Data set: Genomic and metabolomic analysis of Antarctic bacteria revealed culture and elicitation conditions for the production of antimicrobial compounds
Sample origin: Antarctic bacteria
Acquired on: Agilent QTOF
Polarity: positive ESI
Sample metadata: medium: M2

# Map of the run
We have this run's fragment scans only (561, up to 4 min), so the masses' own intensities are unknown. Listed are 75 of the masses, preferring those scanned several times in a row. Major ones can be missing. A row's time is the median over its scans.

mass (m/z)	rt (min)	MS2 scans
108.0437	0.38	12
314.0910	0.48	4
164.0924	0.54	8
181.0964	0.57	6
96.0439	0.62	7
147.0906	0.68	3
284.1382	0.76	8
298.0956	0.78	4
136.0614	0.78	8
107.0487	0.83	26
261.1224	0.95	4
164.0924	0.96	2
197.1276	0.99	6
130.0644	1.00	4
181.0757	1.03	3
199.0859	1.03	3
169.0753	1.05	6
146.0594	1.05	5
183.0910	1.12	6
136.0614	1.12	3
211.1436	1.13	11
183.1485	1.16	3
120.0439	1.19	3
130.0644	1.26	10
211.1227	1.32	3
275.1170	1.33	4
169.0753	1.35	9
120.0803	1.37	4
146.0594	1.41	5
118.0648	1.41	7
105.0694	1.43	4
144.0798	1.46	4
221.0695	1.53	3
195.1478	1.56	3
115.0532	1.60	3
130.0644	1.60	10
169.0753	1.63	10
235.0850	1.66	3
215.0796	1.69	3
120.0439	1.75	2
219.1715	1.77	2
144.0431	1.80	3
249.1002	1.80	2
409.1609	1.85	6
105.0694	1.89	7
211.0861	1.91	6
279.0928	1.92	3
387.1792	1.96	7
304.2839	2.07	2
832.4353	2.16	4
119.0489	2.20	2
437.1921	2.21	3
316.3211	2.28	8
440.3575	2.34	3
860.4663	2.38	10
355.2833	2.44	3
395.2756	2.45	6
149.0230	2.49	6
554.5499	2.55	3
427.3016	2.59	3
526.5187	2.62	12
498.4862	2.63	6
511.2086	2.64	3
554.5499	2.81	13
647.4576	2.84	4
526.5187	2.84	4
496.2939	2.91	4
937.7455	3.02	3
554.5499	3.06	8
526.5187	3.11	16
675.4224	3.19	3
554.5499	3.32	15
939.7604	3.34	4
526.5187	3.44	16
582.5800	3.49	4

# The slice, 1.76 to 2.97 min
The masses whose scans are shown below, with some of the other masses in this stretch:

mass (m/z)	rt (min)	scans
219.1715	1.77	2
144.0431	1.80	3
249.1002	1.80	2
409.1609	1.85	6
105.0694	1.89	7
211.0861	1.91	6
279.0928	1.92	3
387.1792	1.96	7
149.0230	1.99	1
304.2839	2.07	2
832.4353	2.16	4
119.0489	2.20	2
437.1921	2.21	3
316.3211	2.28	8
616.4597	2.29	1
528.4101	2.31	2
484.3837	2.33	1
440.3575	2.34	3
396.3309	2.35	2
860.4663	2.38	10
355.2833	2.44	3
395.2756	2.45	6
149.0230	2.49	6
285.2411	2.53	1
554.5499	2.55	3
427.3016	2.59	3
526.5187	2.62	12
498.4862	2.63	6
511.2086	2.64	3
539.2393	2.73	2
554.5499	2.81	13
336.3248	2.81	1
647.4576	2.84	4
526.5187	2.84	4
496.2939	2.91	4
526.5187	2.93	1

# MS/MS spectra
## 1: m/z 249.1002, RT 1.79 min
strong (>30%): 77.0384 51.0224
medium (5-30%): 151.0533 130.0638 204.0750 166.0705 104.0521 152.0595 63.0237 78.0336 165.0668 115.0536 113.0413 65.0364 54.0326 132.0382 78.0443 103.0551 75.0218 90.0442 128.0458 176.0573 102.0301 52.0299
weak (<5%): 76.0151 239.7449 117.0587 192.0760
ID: Best ion formula, uncertain: C14H14N2NaO+. Another ion of the same compound would help confirm this. Estimated probability 0.59.
Assigned peaks:
  51.0224: C4H3+
  63.0237: C5H3+
  76.0151: C3H3NNa+
  77.0384: C6H5+
  78.0336: C5H4N+
  102.0301: C5H5NNa+
  103.0551: C8H7+
  115.0536: C9H7+
  128.0458: C7H7NNa+
  151.0533: C12H7+ (C2H7N2NaO lost)
  192.0760: C12H11NNa+ (C2H3NO lost)

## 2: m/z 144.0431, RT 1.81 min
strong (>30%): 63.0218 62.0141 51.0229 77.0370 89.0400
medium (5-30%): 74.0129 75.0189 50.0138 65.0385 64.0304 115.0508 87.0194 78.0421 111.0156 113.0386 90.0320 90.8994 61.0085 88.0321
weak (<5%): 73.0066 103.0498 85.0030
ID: Ion C9H6NO+, likely [M+H]+ of C9H5NO; structure open. Estimated probability 0.71.
Assigned peaks:
  51.0229: C4H3+ (C5H3NO lost)
  63.0218: C5H3+ (C4H3NO lost)
  77.0370: C6H5+ (C3HNO lost)
  90.0320: C6H4N+ (C3H2O lost)

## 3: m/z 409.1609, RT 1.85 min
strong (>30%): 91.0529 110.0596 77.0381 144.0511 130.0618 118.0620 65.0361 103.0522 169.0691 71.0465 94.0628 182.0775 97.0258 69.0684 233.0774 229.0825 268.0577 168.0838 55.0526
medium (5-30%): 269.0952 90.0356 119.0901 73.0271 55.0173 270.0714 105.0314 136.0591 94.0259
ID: Small ions: 73.0271 C3H5O2+, 69.0684 C5H9+, 55.0526 C4H7+, 55.0173 C3H3O+. Formula: undetermined. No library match.

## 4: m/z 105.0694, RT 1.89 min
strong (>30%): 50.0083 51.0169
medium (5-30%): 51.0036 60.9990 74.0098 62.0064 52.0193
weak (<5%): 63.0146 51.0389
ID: Composition C8H9+; not identified further. Much of the strong signal is not assigned to this ion.

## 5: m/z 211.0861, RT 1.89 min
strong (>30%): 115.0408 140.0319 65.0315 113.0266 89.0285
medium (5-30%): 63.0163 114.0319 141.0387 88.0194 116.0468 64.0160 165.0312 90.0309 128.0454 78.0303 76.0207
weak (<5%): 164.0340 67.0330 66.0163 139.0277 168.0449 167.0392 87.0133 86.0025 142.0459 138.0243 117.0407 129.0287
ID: Best ion formula, uncertain: C13H11N2O+. This scan alone may not settle the call. Much of the strong signal is not assigned to this ion.

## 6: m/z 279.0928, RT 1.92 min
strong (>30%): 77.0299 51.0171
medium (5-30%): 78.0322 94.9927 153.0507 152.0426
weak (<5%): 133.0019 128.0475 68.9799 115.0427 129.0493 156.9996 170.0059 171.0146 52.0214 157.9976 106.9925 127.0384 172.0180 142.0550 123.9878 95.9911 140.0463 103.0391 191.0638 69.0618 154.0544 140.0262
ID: Best ion formula, uncertain: C8H15N4O7+. This scan alone may not settle the call. Much of the strong signal is not assigned to this ion.

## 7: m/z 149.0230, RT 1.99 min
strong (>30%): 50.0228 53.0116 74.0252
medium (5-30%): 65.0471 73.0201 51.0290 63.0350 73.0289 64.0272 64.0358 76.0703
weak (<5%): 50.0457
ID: Best ion formula, uncertain: C8H5O3+. Much of the strong signal is not assigned to this ion.

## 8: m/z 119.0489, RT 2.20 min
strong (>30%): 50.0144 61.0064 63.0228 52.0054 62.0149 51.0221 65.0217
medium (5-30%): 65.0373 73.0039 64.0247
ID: Composition C8H7O+; not identified further. Estimated probability 0.99.
Assigned peaks:
  51.0221: C4H3+ (C4H4O lost)
  63.0228: C5H3+ (C3H4O lost)
  65.0373: C5H5+ (C3H2O lost)

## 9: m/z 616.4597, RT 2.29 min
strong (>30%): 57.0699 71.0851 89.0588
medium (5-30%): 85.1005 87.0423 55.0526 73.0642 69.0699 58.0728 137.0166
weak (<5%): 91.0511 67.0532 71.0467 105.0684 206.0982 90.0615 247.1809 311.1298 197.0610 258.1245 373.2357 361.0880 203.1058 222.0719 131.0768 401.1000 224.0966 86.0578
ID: Ion C30H66NO11+, likely [M+NH4]+ of C30H62O11; structure open. Estimated probability 0.95. Class: Organooxygen compounds.
Assigned peaks:
  55.0526: C4H7+
  57.0699: C4H9+
  67.0532: C5H7+
  69.0699: C5H9+
  71.0851: C5H11+
  73.0642: C4H9O+
  85.1005: C6H13+
  87.0423: C4H7O2+
  89.0588: C4H9O2+
Chance of each structure for C30H62O11 [M+NH4]+:
  CCCCCCCCCCOCCOCCOCCOCCOCCOCCOCCOCCOCCOCCO 49%
  not listed 51%

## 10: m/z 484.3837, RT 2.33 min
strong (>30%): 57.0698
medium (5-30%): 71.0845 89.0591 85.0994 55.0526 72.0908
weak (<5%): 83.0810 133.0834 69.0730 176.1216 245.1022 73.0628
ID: Ion C24H54NO8+, likely [M+NH4]+ of C24H50O8; structure open. Estimated probability 0.90. Class: Organooxygen compounds.
Assigned peaks:
  55.0526: C4H7+
  57.0698: C4H9+
  71.0845: C5H11+
  85.0994: C6H13+
  89.0591: C4H9O2+
Chance of each structure for C24H50O8 [M+NH4]+:
  CCCCCCCCCCOCCOCCOCCOCCOCCOCCOCCO 50%
  CC(C)CCCCCCCOCCOCCOCCOCCOCCOCCOCCO 5%
  CCCCCCCCOCCOCCOCCOCCOCCOCCOCCOCC 4%
  not listed 41%

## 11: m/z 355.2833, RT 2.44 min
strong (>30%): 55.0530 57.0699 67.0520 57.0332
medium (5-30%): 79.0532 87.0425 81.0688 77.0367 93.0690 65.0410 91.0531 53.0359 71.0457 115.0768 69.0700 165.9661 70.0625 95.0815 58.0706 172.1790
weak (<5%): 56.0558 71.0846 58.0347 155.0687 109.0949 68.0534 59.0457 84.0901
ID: Composition C21H39O4+; not identified further. Estimated probability 1.00.
Assigned peaks:
  55.0530: C4H7+
  57.0332: C3H5O+
  57.0699: C4H9+
  69.0700: C5H9+
  71.0846: C5H11+
  79.0532: C6H7+
  81.0688: C6H9+
  87.0425: C4H7O2+
  91.0531: C7H7+
  93.0690: C7H9+
  155.0687: C8H11O3+

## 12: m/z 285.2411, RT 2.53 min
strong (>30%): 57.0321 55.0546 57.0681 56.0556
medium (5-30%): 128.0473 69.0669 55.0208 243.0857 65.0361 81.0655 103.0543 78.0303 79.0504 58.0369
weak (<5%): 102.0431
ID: Composition C17H33O3+; not identified further. Estimated probability 0.96.
Assigned peaks:
  55.0546: C4H7+
  57.0321: C3H5O+
  57.0681: C4H9+
  103.0543: C8H7+

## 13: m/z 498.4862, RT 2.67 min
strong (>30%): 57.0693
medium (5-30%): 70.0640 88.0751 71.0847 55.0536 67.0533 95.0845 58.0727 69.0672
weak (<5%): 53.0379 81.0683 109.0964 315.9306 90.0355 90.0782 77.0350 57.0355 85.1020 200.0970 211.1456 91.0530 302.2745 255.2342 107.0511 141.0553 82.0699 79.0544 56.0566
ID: Composition C31H64NO3+; not identified further. Estimated probability 0.93.
Assigned peaks:
  53.0379: C4H5+
  55.0536: C4H7+
  57.0693: C4H9+
  67.0533: C5H7+
  71.0847: C5H11+
  81.0683: C6H9+
  95.0845: C7H11+

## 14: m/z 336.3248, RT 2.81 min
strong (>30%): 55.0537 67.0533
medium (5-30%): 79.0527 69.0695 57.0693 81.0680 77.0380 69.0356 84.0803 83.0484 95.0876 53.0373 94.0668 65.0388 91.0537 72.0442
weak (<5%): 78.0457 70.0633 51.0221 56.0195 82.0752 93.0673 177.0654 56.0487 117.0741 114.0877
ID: Composition C22H42NO+; not identified further. Estimated probability 0.94.
Assigned peaks:
  51.0221: C4H3+
  53.0373: C4H5+
  55.0537: C4H7+
  57.0693: C4H9+
  65.0388: C5H5+
  67.0533: C5H7+
  69.0695: C5H9+
  70.0633: C4H8N+
  72.0442: C3H6NO+
  77.0380: C6H5+
  79.0527: C6H7+
  81.0680: C6H9+
  83.0484: C5H7O+
  84.0803: C5H10N+
  91.0537: C7H7+

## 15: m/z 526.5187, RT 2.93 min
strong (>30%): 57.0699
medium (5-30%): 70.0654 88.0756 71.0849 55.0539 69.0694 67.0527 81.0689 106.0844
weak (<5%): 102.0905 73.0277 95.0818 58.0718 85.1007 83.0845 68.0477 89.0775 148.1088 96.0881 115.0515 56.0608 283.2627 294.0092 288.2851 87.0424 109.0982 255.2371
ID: Composition C33H68NO3+; not identified further. Estimated probability 0.96.
Assigned peaks:
  55.0539: C4H7+
  57.0699: C4H9+
  67.0527: C5H7+
  69.0694: C5H9+
  71.0849: C5H11+
  73.0277: C3H5O2+
  81.0689: C6H9+

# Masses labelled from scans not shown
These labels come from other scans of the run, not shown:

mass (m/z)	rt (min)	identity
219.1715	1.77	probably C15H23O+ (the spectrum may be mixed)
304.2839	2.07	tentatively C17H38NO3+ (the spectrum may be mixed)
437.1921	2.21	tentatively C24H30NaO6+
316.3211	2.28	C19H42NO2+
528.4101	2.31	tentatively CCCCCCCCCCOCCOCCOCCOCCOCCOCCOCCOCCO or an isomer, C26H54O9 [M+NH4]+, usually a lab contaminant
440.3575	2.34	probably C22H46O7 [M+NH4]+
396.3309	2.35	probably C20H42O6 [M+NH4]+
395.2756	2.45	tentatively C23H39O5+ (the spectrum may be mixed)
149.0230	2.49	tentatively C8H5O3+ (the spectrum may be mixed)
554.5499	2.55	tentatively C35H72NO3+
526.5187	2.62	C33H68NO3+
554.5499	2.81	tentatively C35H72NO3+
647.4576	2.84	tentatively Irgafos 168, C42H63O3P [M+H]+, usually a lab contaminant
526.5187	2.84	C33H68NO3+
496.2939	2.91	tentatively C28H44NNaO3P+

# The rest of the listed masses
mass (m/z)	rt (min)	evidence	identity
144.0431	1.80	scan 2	probably C9H5NO [M+H]+
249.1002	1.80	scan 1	tentatively C14H14N2NaO+
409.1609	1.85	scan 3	not assigned
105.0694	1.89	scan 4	probably C8H9+ (the spectrum may be mixed)
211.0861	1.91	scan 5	tentatively C13H11N2O+ (the spectrum may be mixed)
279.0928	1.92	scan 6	tentatively C8H15N4O7+ (the spectrum may be mixed)
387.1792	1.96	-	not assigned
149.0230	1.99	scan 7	tentatively C8H5O3+ (the spectrum may be mixed)
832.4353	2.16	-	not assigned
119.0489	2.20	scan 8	C8H7O+
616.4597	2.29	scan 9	probably C30H62O11 [M+NH4]+
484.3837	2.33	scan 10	probably C24H50O8 [M+NH4]+
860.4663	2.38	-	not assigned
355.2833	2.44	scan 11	C21H39O4+
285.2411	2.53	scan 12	C17H33O3+
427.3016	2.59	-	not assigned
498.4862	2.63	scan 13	C31H64NO3+
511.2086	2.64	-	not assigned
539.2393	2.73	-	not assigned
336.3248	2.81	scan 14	C22H42NO+
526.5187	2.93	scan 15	C33H68NO3+